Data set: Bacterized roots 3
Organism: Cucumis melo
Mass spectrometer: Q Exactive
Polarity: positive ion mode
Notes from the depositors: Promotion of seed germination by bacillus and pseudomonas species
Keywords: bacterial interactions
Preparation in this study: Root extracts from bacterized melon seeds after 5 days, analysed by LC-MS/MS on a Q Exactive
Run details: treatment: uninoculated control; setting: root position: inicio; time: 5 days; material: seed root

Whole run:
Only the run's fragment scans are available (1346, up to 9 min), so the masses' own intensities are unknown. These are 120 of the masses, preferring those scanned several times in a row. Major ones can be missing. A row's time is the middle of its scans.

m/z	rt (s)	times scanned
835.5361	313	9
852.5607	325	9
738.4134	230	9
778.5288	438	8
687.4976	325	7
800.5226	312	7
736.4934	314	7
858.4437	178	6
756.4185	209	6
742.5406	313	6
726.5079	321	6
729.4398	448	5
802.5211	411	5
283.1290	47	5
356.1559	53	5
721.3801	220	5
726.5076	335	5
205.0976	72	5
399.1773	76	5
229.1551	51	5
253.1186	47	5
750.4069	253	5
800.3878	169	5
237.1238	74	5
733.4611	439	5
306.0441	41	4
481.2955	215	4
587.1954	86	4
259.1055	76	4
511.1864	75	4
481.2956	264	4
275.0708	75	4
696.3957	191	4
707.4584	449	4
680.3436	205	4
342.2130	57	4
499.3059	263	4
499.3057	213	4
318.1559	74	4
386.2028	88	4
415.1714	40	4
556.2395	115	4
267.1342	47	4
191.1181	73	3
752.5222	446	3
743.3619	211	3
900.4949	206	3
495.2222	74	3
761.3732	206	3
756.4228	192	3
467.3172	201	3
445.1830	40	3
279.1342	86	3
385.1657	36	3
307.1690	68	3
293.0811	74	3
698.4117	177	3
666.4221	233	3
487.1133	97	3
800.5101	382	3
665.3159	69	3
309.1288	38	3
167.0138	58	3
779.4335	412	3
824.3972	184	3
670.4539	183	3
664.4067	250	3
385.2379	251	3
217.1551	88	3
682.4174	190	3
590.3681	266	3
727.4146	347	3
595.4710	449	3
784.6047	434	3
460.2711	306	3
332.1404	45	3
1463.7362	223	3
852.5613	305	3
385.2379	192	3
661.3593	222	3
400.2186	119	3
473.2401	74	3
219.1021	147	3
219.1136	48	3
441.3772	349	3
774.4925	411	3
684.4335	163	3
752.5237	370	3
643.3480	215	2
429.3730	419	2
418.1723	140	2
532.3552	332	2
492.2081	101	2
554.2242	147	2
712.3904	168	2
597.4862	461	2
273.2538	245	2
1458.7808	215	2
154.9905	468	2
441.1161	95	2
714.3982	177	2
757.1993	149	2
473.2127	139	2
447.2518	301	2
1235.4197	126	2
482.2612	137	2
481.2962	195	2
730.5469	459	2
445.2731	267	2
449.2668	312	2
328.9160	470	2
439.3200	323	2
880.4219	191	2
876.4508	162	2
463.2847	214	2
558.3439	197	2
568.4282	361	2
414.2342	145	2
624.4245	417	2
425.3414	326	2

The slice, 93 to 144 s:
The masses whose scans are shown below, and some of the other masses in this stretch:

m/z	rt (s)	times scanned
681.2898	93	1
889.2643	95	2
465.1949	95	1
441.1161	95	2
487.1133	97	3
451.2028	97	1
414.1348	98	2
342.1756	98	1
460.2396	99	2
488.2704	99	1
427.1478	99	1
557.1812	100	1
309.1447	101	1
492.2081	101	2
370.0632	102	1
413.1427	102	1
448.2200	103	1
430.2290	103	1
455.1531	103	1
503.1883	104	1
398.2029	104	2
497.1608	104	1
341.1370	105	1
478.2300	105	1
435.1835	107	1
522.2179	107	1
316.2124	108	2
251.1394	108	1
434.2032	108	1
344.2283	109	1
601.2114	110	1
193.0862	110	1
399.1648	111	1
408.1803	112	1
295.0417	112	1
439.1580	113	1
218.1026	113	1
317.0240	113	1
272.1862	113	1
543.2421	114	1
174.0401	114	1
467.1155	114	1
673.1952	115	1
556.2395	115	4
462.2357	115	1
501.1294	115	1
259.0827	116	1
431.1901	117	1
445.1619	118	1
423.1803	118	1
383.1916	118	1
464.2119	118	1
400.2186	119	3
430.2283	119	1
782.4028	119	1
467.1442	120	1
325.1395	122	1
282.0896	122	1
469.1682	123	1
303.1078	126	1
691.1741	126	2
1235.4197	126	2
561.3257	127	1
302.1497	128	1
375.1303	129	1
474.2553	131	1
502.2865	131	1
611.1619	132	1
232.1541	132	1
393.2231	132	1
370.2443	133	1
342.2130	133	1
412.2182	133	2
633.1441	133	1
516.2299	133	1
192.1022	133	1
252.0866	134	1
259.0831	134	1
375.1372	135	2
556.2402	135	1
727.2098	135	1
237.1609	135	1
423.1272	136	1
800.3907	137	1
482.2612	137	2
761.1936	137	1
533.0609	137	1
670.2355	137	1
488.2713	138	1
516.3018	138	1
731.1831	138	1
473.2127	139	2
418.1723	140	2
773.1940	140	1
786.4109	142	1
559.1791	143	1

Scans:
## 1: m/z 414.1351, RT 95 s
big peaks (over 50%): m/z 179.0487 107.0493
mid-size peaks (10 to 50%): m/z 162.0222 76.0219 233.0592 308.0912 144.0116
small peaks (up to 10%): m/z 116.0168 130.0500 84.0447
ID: Assigned product ions: 162.0222 C5H8NO3S+, 107.0493 C7H7O+. Tentatively S-(4-Hydroxybenzyl)glutathione, NC(CCC(=O)NC(CSCc1ccc(O)cc1)C(=O)NCC(=O)O)C(=O)O or a related isomer (C17H23N3O7S, [M+H]+). Estimated probability 0.65. Class: Carboxylic acids and derivatives.
Possible structures for C17H23N3O7S [M+H]+ (probability):
  S-(4-Hydroxybenzyl)glutathione, NC(CCC(=O)NC(CSCc1ccc(O)cc1)C(=O)NCC(=O)O)C(=O)O 17%
  NC(CCC(=O)NC(CSCc1ccccc1O)C(=O)NCC(=O)O)C(=O)O 3%
  something else 80%

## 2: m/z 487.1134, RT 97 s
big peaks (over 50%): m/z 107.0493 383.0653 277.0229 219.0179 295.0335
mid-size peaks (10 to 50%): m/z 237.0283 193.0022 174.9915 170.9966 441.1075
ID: Tentative formulas, best first: C18H23N4O10S+ 0.40. Precursor loses CH2O2 to 441.1075. By mass alone: 107.0493 C7H7O+.

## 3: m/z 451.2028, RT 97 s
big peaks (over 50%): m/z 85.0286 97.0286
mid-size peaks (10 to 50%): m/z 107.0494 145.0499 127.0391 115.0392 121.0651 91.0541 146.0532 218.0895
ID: By mass alone: 145.0499 C6H9O4+, 127.0391 C6H7O3+, 107.0494 C7H7O+, 97.0286 C5H5O2+, 85.0286 C4H5O2+.

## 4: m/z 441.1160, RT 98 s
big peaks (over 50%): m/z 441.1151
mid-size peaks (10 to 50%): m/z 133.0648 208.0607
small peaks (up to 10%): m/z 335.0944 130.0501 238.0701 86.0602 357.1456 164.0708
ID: Tentative formulas, best first: C19H25N2O6S2+ 0.68. The first would be C19H24N2O6S2 as [M+H]+. Assuming C19H25N2O6S2+: assigned ions: 335.0944 C17H19O5S+, 208.0607 C10H10NO4+, 133.0648 C9H9O+.

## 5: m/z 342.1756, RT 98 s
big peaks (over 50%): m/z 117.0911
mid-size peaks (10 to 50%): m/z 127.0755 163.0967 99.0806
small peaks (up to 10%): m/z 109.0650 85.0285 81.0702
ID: Fragment formulas: 127.0755 C7H11O2+, 117.0911 C6H13O2+. Ion C13H28NO9+, likely [M+NH4]+ of C13H24O9; structure open. Estimated probability 0.99. Class: Fatty Acyls.

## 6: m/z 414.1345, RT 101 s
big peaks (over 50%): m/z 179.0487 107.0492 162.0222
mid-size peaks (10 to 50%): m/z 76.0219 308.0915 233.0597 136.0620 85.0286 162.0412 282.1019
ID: Fragments: 308.0915 C10H18N3O6S+, 282.1019 C10H20NO6S+, 162.0222 C5H8NO3S+, 107.0492 C7H7O+, 85.0286 C4H5O2+, 76.0219 C2H6NS+. Ion C17H24N3O7S+, likely [M+H]+ of C17H23N3O7S; structure open. Estimated probability 0.94. Class: Carboxylic acids and derivatives.

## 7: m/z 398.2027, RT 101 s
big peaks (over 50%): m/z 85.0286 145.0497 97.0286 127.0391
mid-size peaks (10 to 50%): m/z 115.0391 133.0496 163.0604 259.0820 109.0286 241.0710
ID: Fragments: 145.0497 C6H9O4+, 85.0286 C4H5O2+. Tentatively C=C(C)CCOC1OC(COC2OCC(O)C(O)C2O)C(O)C(O)C1O or a related isomer (C16H28O10, [M+NH4]+). Estimated probability 0.52. Class: Fatty Acyls.
Possible structures for C16H28O10 [M+NH4]+ (probability):
  C=C(C)CCOC1OC(COC2OCC(O)C(O)C2O)C(O)C(O)C1O 8%
  C=C(C)CCOC1OC(COC2OC(CO)C(O)C2O)C(O)C(O)C1O 5%
  CCC=CCOC1OC(COC2OCC(O)C(O)C2O)C(O)C(O)C1O 5%
  something else 82%

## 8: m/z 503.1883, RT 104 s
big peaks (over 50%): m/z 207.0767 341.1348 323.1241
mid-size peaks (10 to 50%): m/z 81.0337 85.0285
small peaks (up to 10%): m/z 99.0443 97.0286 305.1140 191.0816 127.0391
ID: Ion C21H31N2O12+, likely [M+H]+ of C21H30N2O12; structure open. Estimated probability 0.94.

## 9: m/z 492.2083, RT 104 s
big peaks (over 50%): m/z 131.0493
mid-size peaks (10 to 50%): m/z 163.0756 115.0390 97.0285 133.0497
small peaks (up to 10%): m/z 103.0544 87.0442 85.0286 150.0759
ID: Assigned product ions: 163.0756 C10H11O2+, 131.0493 C9H7O+, 115.0390 C5H7O3+. Ion C21H34NO12+, likely [M+NH4]+ of C21H30O12; structure open. Estimated probability 1.00.
Possible structures for C21H30O12 [M+NH4]+ (probability):
  COc1cc(C=CCO)ccc1OC1OC(CO)C(O)C(OC2OCC(O)(CO)C2O)C1O 6%
  COc1cc(C=CCOC2OC(COC3OCC(O)(CO)C3O)C(O)C(O)C2O)ccc1O 4%
  COc1cc(C=CCO)ccc1OC1OC(COC2OCC(O)(CO)C2O)C(O)C(O)C1O 4%
  something else 86%

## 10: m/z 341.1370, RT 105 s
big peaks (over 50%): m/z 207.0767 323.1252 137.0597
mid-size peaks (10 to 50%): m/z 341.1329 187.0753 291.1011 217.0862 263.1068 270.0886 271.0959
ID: Precursor loses H2O to 323.1252.

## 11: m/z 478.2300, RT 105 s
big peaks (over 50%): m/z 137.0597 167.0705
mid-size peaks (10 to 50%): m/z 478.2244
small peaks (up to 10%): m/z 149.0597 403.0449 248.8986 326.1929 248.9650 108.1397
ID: Tentative formulas, best first: C21H36NO11+ 0.38; C25H37ClN3O2S+ 0.10.

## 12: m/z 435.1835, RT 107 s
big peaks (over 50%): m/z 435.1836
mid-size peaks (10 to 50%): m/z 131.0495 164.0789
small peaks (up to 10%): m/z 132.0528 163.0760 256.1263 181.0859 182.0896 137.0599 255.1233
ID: Ion formula C17H32NaO11+; adduct and structure open. Another ion of the same compound would help confirm this.

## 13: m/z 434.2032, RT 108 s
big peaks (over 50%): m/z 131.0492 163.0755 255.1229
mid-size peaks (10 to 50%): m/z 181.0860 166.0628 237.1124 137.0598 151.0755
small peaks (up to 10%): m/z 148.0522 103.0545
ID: Fragment formulas: 255.1229 C13H19O5+, 181.0860 C10H13O3+, 163.0755 C10H11O2+, 131.0492 C9H7O+. Tentatively COc1cc(C=CCO)ccc1OC(CO)COC1OC(CO)C(O)C(O)C1O or a related isomer (C19H28O10, [M+NH4]+). Estimated probability 0.52.
Possible structures for C19H28O10 [M+NH4]+ (probability):
  COc1cc(C=CCO)ccc1OC(CO)COC1OC(CO)C(O)C(O)C1O 28%
  COc1cc(C=CCOC(CO)COC2OC(CO)C(O)C(O)C2O)ccc1O 13%
  something else 59%

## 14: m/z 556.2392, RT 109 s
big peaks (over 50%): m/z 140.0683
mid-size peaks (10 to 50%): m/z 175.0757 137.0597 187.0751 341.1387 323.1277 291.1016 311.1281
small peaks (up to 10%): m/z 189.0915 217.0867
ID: Fragments: 291.1016 C19H15O3+, 187.0751 C12H11O2+, 175.0757 C11H11O2+, 137.0597 C8H9O2+. Ion C26H38NO12+, likely [M+NH4]+ of C26H34O12; structure open. Much of the strong signal is not assigned to this ion.

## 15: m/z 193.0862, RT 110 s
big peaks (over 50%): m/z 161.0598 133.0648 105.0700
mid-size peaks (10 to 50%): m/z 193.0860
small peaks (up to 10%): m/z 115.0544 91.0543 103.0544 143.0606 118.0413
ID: Fragments: 161.0598 C10H9O2+, 133.0648 C9H9O+, 115.0544 C9H7+, 105.0700 C8H9+, 91.0543 C7H7+. Ion formula C11H13O3+; adduct and structure open. Estimated probability 1.00. Class: Phenols.

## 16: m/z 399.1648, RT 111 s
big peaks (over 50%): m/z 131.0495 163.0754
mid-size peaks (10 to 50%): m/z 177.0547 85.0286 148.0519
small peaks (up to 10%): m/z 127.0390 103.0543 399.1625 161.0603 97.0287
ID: Peaks explained: 177.0547 C10H9O3+, 163.0754 C10H11O2+, 131.0495 C9H7O+, 85.0286 C4H5O2+. Ion formula C19H27O9+; adduct and structure open. Estimated probability 1.00.

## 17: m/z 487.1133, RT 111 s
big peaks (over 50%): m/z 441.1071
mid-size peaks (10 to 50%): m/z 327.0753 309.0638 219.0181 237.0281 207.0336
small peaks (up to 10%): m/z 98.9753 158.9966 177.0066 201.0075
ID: Likely metal adduct ion. Estimated probability 0.55.

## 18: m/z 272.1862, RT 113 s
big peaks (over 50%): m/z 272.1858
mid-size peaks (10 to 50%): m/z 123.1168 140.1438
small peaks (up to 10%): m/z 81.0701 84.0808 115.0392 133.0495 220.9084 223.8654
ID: Peaks explained: 140.1438 C9H18N+, 123.1168 C9H15+. Ion formula C14H26NO4+; adduct and structure open. Estimated probability 1.00.

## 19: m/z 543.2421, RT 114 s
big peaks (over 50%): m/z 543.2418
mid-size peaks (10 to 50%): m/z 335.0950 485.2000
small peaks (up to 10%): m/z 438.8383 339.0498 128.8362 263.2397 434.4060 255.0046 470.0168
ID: Assigned ions: 485.2000 C21H34NaO11+, 335.0950 C11H20NaO10+. Ion formula C24H40NaO12+; adduct and structure open. Estimated probability 0.98.

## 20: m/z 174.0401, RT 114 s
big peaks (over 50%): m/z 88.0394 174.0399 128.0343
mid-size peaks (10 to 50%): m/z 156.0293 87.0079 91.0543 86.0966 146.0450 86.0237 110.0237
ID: Fragments: 128.0343 C5H6NO3+, 88.0394 C3H6NO2+. Ion formula C6H8NO5+; adduct and structure open. Estimated probability 1.00.

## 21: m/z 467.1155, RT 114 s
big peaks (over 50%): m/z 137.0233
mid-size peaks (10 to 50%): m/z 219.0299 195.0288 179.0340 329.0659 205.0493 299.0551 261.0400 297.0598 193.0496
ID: Tentative formulas, best first: C19H24NaO12+ 0.13.

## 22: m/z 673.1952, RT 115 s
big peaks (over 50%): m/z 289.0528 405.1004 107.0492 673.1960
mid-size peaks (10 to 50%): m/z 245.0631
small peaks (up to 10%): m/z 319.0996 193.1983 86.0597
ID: Peaks explained: 405.1004 C14H22NaO12+, 289.0528 C9H14NaO9+, 245.0631 C8H14NaO7+, 107.0492 C7H7O+. Ion C27H38NaO18+, likely [M+Na]+ of C27H38O18; structure open. Estimated probability 0.93.

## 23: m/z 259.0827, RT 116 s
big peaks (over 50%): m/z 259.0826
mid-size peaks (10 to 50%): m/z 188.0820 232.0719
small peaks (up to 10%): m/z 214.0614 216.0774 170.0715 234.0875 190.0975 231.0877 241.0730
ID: Assigned ions: 232.0719 C11H10N3O3+, 214.0614 C11H8N3O2+, 188.0820 C10H10N3O+. Ion formula C12H11N4O3+; adduct and structure open. Estimated probability 0.99. Class: Pteridines and derivatives.

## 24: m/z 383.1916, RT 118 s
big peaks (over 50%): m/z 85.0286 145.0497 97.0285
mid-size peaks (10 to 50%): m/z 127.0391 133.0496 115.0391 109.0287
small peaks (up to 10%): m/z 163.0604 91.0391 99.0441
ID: Fragments: 145.0497 C6H9O4+, 85.0286 C4H5O2+. Ion C16H31O10+, likely [M+H]+ of C16H30O10; structure open. Estimated probability 0.97.

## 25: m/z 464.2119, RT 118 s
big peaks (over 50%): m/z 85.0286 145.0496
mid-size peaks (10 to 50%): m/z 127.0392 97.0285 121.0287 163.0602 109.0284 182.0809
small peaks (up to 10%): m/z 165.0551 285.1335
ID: Assigned ions: 145.0496 C6H9O4+, 85.0286 C4H5O2+. Ion C20H34NO11+, likely [M+NH4]+ of C20H30O11; structure open. Estimated probability 0.98. Class: Organooxygen compounds.
Possible structures for C20H30O11 [M+NH4]+ (probability):
  OCC1OC(OCC2OC(OCCc3ccccc3)C(O)C(O)C2O)C(O)C(O)C1O 13%
  Phenethyl sophoroside, OCC1OC(OC2C(OCCc3ccccc3)OC(CO)C(O)C2O)C(O)C(O)C1O 7%
  something else 80%

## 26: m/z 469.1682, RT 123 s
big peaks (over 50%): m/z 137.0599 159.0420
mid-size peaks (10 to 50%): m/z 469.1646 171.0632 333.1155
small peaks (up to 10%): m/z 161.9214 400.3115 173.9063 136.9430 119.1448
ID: Elutes with scan 25, and together they fit one molecule, C20H30O11, as [M+NH4]+ there and [M+Na]+ here. Assigned product ions: 333.1155 C12H22NaO9+, 171.0632 C6H12NaO4+, 159.0420 C8H8NaO2+, 137.0599 C8H9O2+. [M+Na]+ of C20H30O11; probably CCC(C)(O)C(O)C(=O)OCc1ccc(OC2OC(CO)C(O)C(O)C2O)c(OC)c1 or a near isomer. Estimated probability 0.74. Class: Organooxygen compounds.
Possible structures for C20H30O11 [M+Na]+ (probability):
  CCC(C)(O)C(O)C(=O)OCc1ccc(OC2OC(CO)C(O)C(O)C2O)c(OC)c1 22%
  something else 78%

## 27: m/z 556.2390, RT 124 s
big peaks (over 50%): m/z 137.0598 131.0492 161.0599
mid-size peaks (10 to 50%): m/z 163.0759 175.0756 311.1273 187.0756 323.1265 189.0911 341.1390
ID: Assigned product ions: 187.0756 C12H11O2+, 175.0756 C11H11O2+, 163.0759 C10H11O2+, 161.0599 C10H9O2+, 137.0598 C8H9O2+, 131.0492 C9H7O+. Tentatively COc1cc(C(OC2OC(CO)C(O)C(O)C2O)C(CO)Oc2ccc(C=CCO)cc2OC)ccc1O or a related isomer (C26H34O12, [M+NH4]+). Estimated probability 0.53.

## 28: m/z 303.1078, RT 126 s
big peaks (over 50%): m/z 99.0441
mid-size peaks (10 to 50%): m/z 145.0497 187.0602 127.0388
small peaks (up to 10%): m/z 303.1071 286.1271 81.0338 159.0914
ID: Assigned ions: 145.0497 C6H9O4+, 99.0441 C5H7O2+. Ion formula C13H19O8+; adduct and structure open. Estimated probability 0.98.

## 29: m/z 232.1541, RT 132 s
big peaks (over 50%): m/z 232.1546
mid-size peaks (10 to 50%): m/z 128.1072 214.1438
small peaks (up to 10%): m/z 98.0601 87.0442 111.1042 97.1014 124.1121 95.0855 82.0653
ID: Assigned product ions: 214.1438 C11H20NO3+, 128.1072 C7H14NO+. Level 4: C11H22NO4+.

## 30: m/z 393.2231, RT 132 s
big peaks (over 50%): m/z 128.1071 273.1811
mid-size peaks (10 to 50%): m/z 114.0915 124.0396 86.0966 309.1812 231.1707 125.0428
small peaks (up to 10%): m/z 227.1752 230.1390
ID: Assigned ions: 273.1811 C13H25N2O4+, 128.1071 C7H14NO+, 124.0396 C6H6NO2+, 114.0915 C6H12NO+. Ion C17H33N2O8+, likely [M+H]+ of C17H32N2O8; structure open. Estimated probability 0.85. Class: Carboxylic acids and derivatives.

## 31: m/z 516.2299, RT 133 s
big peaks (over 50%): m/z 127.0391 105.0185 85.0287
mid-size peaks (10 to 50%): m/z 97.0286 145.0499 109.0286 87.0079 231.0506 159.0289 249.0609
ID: Fragment formulas: 127.0391 C6H7O3+, 105.0185 C3H5O4+, 85.0287 C4H5O2+. Ion C20H38NO14+, likely [M+NH4]+ of C20H34O14; structure open. Estimated probability 0.99.

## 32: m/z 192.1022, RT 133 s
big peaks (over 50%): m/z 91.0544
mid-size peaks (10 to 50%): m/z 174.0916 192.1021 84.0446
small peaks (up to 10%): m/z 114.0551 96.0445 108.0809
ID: Assigned ions: 174.0916 C11H12NO+, 91.0544 C7H7+. Ion formula C11H14NO2+; adduct and structure open. May be an in-source fragment. Estimated probability 1.00.

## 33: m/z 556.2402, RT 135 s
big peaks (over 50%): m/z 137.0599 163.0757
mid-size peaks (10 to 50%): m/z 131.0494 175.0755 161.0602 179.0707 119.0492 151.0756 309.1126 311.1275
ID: Fragments: 163.0757 C10H11O2+, 137.0599 C8H9O2+. Tentatively COc1cc(C(OC2OC(CO)C(O)C(O)C2O)C(CO)Oc2ccc(C=CCO)cc2OC)ccc1O or a related isomer (C26H34O12, [M+NH4]+). Estimated probability 0.53.

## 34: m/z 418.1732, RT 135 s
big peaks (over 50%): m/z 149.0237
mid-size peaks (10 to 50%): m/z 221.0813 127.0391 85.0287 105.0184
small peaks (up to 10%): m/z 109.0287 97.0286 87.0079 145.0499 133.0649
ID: Assigned product ions: 221.0813 C12H13O4+, 149.0237 C8H5O3+, 127.0391 C6H7O3+, 109.0287 C6H5O2+, 105.0184 C3H5O4+, 85.0287 C4H5O2+. Ion C18H28NO10+, likely [M+NH4]+ of C18H24O10; structure open. Estimated probability 0.97.

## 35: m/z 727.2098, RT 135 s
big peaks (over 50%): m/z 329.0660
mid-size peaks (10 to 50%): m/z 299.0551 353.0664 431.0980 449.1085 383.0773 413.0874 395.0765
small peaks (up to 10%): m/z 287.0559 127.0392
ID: Fragment formulas: 329.0660 C17H13O7+, 299.0551 C16H11O6+. Ion C32H39O19+, likely [M+H]+ of C32H38O19; structure open. Estimated probability 0.98. Class: Flavonoids.

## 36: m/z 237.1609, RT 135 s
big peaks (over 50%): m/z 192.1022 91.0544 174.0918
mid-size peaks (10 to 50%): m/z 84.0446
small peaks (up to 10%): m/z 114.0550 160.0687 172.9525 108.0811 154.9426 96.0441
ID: Tentative formulas, best first: C13H21N2O2+ 0.42. Precursor loses C2H7N to 192.1022. By mass alone: 114.0550 C5H8NO2+, 108.0811 C7H10N+, 91.0544 C7H7+, 84.0446 C4H6NO+.

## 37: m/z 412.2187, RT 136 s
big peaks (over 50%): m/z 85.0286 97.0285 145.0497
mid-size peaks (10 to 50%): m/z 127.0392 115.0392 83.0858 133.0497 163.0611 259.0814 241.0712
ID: Assigned ions: 145.0497 C6H9O4+, 97.0285 C5H5O2+, 85.0286 C4H5O2+. [M+NH4]+ of C17H30O10; probably 3-Hexenylvicianoside, CCC=CCCOC1OC(COC2OCC(O)C(O)C2O)C(O)C(O)C1O or a near isomer. Estimated probability 0.75. Class: Fatty Acyls.
Possible structures for C17H30O10 [M+NH4]+ (probability):
  3-Hexenylvicianoside, CCC=CCCOC1OC(COC2OCC(O)C(O)C2O)C(O)C(O)C1O 40%
  CCC=CCCOC1OC(COC2OC(CO)C(O)C2O)C(O)C(O)C1O 9%
  CCC=CCCOC1OC(COC2OCC(O)(CO)C2O)C(O)C(O)C1O 4%
  something else 47%

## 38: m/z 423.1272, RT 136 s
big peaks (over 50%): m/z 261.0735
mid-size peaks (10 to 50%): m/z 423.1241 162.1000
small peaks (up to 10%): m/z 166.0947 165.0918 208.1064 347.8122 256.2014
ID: Elutes with scan 34, and together they fit one molecule, C18H24O10, as [M+NH4]+ there and [M+Na]+ here. That would make the ion C18H24NaO10+.

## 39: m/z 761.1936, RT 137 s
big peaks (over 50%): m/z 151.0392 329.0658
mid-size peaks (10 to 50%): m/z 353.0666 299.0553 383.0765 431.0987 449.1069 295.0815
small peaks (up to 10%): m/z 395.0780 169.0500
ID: Ion C35H37O19+, likely [M+H]+ of C35H36O19; structure open. Estimated probability 1.00. Class: Flavonoids.
Possible structures for C35H36O19 [M+H]+ (probability):
  COc1cc(C(=O)OCC2OC(OC3C(c4c(O)cc5oc(-c6ccc(O)c(O)c6)cc(=O)c5c4O)OC(CO)C(O)C3O)C(O)C(O)C2O)ccc1O (in silico) 16%
  COc1cc(C(=O)OCC2OC(Oc3cc4oc(-c5ccc(O)c(O)c5)cc(=O)c4c(O)c3C3OC(CO)C(O)C(O)C3O)C(O)C(O)C2O)ccc1O (in silico) 6%
  something else 78%

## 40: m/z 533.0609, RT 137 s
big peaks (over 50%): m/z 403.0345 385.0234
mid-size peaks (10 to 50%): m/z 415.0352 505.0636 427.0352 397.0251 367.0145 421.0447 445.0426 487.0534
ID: Tentative formulas, best first: C14H22NaO20+ 0.58; C20H21O15S+ 0.20. The first would be C14H22O20 as [M+Na]+. Assuming C14H22NaO20+: assigned product ions: 505.0636 C13H22NaO19+, 487.0534 C13H20NaO18+, 445.0426 C11H18NaO17+, 397.0251 C12H13O15+, 385.0234 C9H14NaO15+, 367.0145 C11H11O14+.

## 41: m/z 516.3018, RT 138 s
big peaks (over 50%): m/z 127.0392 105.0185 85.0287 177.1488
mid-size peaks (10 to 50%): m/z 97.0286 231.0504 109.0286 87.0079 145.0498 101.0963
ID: Assigned product ions: 127.0392 C6H7O3+, 105.0185 C3H5O4+. Ion C22H46NO12+, likely [M+NH4]+ of C22H42O12; structure open. Estimated probability 0.94. Class: Fatty Acyls.

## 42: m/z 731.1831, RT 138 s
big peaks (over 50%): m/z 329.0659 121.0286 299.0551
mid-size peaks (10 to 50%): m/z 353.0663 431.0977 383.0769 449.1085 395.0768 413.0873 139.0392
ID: Fragment formulas: 353.0663 C19H13O7+, 329.0659 C17H13O7+, 299.0551 C16H11O6+, 121.0286 C7H5O2+. Ion C34H35O18+, likely [M+H]+ of C34H34O18; structure open. Estimated probability 1.00. Class: Flavonoids.

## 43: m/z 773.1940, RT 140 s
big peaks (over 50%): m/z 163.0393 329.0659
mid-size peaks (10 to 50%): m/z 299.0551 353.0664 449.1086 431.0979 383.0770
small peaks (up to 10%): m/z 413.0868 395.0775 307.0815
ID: Fragment formulas: 329.0659 C17H13O7+, 163.0393 C9H7O3+. Ion C36H37O19+, likely [M+H]+ of C36H36O19; structure open. Estimated probability 1.00. Class: Flavonoids.
Possible structures for C36H36O19 [M+H]+ (probability):
  O=C(C=Cc1ccc(O)c(O)c1)OCC1OC(OC2C(c3c(O)cc4oc(-c5ccc(O)c(O)c5)cc(=O)c4c3O)OC(CO)C(O)C2O)C(O)C(O)C1O (in silico) 14%
  O=C(C=Cc1ccc(O)c(O)c1)OCC1OC(Oc2cc3oc(-c4ccc(O)c(O)c4)cc(=O)c3c(O)c2C2OC(CO)C(O)C(O)C2O)C(O)C(O)C1O (in silico) 6%
  something else 80%

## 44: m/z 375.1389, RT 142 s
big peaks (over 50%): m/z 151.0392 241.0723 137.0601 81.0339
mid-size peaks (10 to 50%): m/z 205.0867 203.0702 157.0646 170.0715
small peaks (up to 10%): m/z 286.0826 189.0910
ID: By mass alone: 170.0715 C10H8N3+, 137.0601 C8H9O2+, 81.0339 C5H5O+.

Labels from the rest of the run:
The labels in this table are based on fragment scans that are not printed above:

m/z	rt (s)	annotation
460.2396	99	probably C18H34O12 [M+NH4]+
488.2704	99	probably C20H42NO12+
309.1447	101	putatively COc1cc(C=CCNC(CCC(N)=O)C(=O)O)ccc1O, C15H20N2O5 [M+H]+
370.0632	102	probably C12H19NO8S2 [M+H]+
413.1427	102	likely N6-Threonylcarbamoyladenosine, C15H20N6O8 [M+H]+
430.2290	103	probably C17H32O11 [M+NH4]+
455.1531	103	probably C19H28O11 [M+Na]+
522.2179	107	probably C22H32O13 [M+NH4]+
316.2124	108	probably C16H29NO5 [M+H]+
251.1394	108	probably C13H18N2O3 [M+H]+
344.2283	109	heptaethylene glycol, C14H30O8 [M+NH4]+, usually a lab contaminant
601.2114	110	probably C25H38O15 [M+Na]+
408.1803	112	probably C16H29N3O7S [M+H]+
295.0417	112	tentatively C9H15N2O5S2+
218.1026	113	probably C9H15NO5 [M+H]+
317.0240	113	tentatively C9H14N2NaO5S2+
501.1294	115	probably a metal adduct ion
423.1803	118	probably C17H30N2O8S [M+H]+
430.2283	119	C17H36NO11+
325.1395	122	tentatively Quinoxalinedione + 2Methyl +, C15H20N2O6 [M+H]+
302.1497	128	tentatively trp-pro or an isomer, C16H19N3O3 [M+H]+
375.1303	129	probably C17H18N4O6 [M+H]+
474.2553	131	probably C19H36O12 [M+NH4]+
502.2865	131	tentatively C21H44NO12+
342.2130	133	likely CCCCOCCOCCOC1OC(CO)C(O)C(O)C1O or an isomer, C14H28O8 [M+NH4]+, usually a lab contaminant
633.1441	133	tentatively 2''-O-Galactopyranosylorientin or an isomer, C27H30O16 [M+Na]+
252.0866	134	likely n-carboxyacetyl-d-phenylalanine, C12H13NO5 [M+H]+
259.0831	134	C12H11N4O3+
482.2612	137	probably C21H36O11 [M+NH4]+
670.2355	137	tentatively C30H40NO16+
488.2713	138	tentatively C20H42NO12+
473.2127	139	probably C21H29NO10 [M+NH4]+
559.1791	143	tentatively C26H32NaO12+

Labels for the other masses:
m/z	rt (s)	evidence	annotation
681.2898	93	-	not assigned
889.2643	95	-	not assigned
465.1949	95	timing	probably [M+Na]+ of the molecule that gives 460.2396 (C18H34O12)
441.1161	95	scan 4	not assigned
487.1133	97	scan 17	probably a metal adduct ion
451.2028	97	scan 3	not assigned
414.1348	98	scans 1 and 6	tentatively S-(4-Hydroxybenzyl)glutathione or an isomer, C17H23N3O7S [M+H]+
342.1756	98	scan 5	probably C13H24O9 [M+NH4]+
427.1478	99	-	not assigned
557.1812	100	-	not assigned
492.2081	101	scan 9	probably C21H30O12 [M+NH4]+
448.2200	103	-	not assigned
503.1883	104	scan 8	probably C21H30N2O12 [M+H]+
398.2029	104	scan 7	tentatively C=C(C)CCOC1OC(COC2OCC(O)C(O)C2O)C(O)C(O)C1O or an isomer, C16H28O10 [M+NH4]+
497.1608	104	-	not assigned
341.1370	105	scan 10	not assigned
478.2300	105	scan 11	not assigned
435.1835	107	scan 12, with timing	probably [M+Na]+ of the molecule that gives 430.2290 (C17H32O11)
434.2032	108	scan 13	tentatively COc1cc(C=CCO)ccc1OC(CO)COC1OC(CO)C(O)C(O)C1O or an isomer, C19H28O10 [M+NH4]+
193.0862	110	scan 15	C11H13O3+
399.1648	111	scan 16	C19H27O9+
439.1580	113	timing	probably [M+Na]+ of the molecule that gives 434.2032 (tentatively COc1cc(C=CCO)ccc1OC(CO)COC1OC(CO)C(O)C(O)C1O or an isomer)
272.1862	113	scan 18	C14H26NO4+
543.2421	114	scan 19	C24H40NaO12+
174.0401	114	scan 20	C6H8NO5+
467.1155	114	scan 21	not assigned
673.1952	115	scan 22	probably C27H38O18 [M+Na]+
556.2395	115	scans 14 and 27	tentatively COc1cc(C(OC2OC(CO)C(O)C(O)C2O)C(CO)Oc2ccc(C=CCO)cc2OC)ccc1O or an isomer, C26H34O12 [M+NH4]+
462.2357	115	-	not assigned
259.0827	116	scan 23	C12H11N4O3+
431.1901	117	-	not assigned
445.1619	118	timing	probably [M+Na]+ of the molecule that gives 423.1803 (C17H30N2O8S)
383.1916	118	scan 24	probably C16H30O10 [M+H]+
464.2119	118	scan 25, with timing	probably [M+NH4]+ of the molecule that gives 469.1682 (C20H30O11)
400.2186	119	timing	probably [M+NH4]+ of the molecule that gives 383.1916 (C16H30O10)
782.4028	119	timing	probably [2M+NH4]+ of the molecule that gives 383.1916 (C16H30O10)
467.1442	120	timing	probably [M+2Na-H]+ of the molecule that gives 423.1803 (C17H30N2O8S)
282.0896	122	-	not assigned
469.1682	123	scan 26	likely CCC(C)(O)C(O)C(=O)OCc1ccc(OC2OC(CO)C(O)C(O)C2O)c(OC)c1 or an isomer, C20H30O11 [M+Na]+
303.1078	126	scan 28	C13H19O8+
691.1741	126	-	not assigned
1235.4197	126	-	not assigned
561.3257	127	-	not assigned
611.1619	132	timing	probably [M+H]+ of the molecule that gives 633.1441 (tentatively 2''-O-Galactopyranosylorientin or an isomer)
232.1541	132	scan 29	C11H22NO4+
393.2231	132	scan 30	probably C17H32N2O8 [M+H]+
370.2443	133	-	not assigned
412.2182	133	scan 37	likely 3-Hexenylvicianoside or an isomer, C17H30O10 [M+NH4]+
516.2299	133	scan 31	probably C20H34O14 [M+NH4]+
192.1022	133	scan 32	C11H14NO2+
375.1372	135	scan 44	not assigned
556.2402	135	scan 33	tentatively COc1cc(C(OC2OC(CO)C(O)C(O)C2O)C(CO)Oc2ccc(C=CCO)cc2OC)ccc1O or an isomer, C26H34O12 [M+NH4]+
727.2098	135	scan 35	probably C32H38O19 [M+H]+
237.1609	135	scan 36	not assigned
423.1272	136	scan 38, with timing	probably [M+Na]+ of the molecule that gives 418.1723 (C18H24O10)
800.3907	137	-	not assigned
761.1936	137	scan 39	probably C35H36O19 [M+H]+
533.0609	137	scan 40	not assigned
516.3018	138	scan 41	probably C22H42O12 [M+NH4]+
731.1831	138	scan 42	probably C34H34O18 [M+H]+
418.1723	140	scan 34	probably C18H24O10 [M+NH4]+
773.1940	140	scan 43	probably C36H36O19 [M+H]+
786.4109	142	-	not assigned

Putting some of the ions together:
- At 99 s, 2 masses probably come from one molecule, C18H34O12: 460.2396 [M+NH4]+ and 465.1949 [M+Na]+.
- At 103 s, 2 masses probably come from one molecule, C17H32O11: 430.2290 [M+NH4]+ and 435.1835 [M+Na]+.
- At 108 s, 2 masses probably come from one molecule, tentatively COc1cc(C=CCO)ccc1OC(CO)COC1OC(CO)C(O)C(O)C1O or an isomer (C19H28O10): 434.2032 [M+NH4]+ and 439.1580 [M+Na]+.
- At 118 s, 3 masses probably come from one molecule, C17H30N2O8S: 423.1803 [M+H]+, 445.1619 [M+Na]+ and 467.1442 [M+2Na-H]+.
- At 118 s, 3 masses probably come from one molecule, C16H30O10: 383.1916 [M+H]+, 400.2186 [M+NH4]+ and 782.4028 [2M+NH4]+.
- At 123 s, 2 masses probably come from one molecule, likely CCC(C)(O)C(O)C(=O)OCc1ccc(OC2OC(CO)C(O)C(O)C2O)c(OC)c1 or an isomer (C20H30O11): 469.1682 [M+Na]+ and 464.2119 [M+NH4]+.
- At 133 s, 2 masses probably come from one molecule, tentatively 2''-O-Galactopyranosylorientin or an isomer (C27H30O16): 633.1441 [M+Na]+ and 611.1619 [M+H]+.
- At 140 s, 2 masses probably come from one molecule, C18H24O10: 418.1723 [M+NH4]+ and 423.1272 [M+Na]+.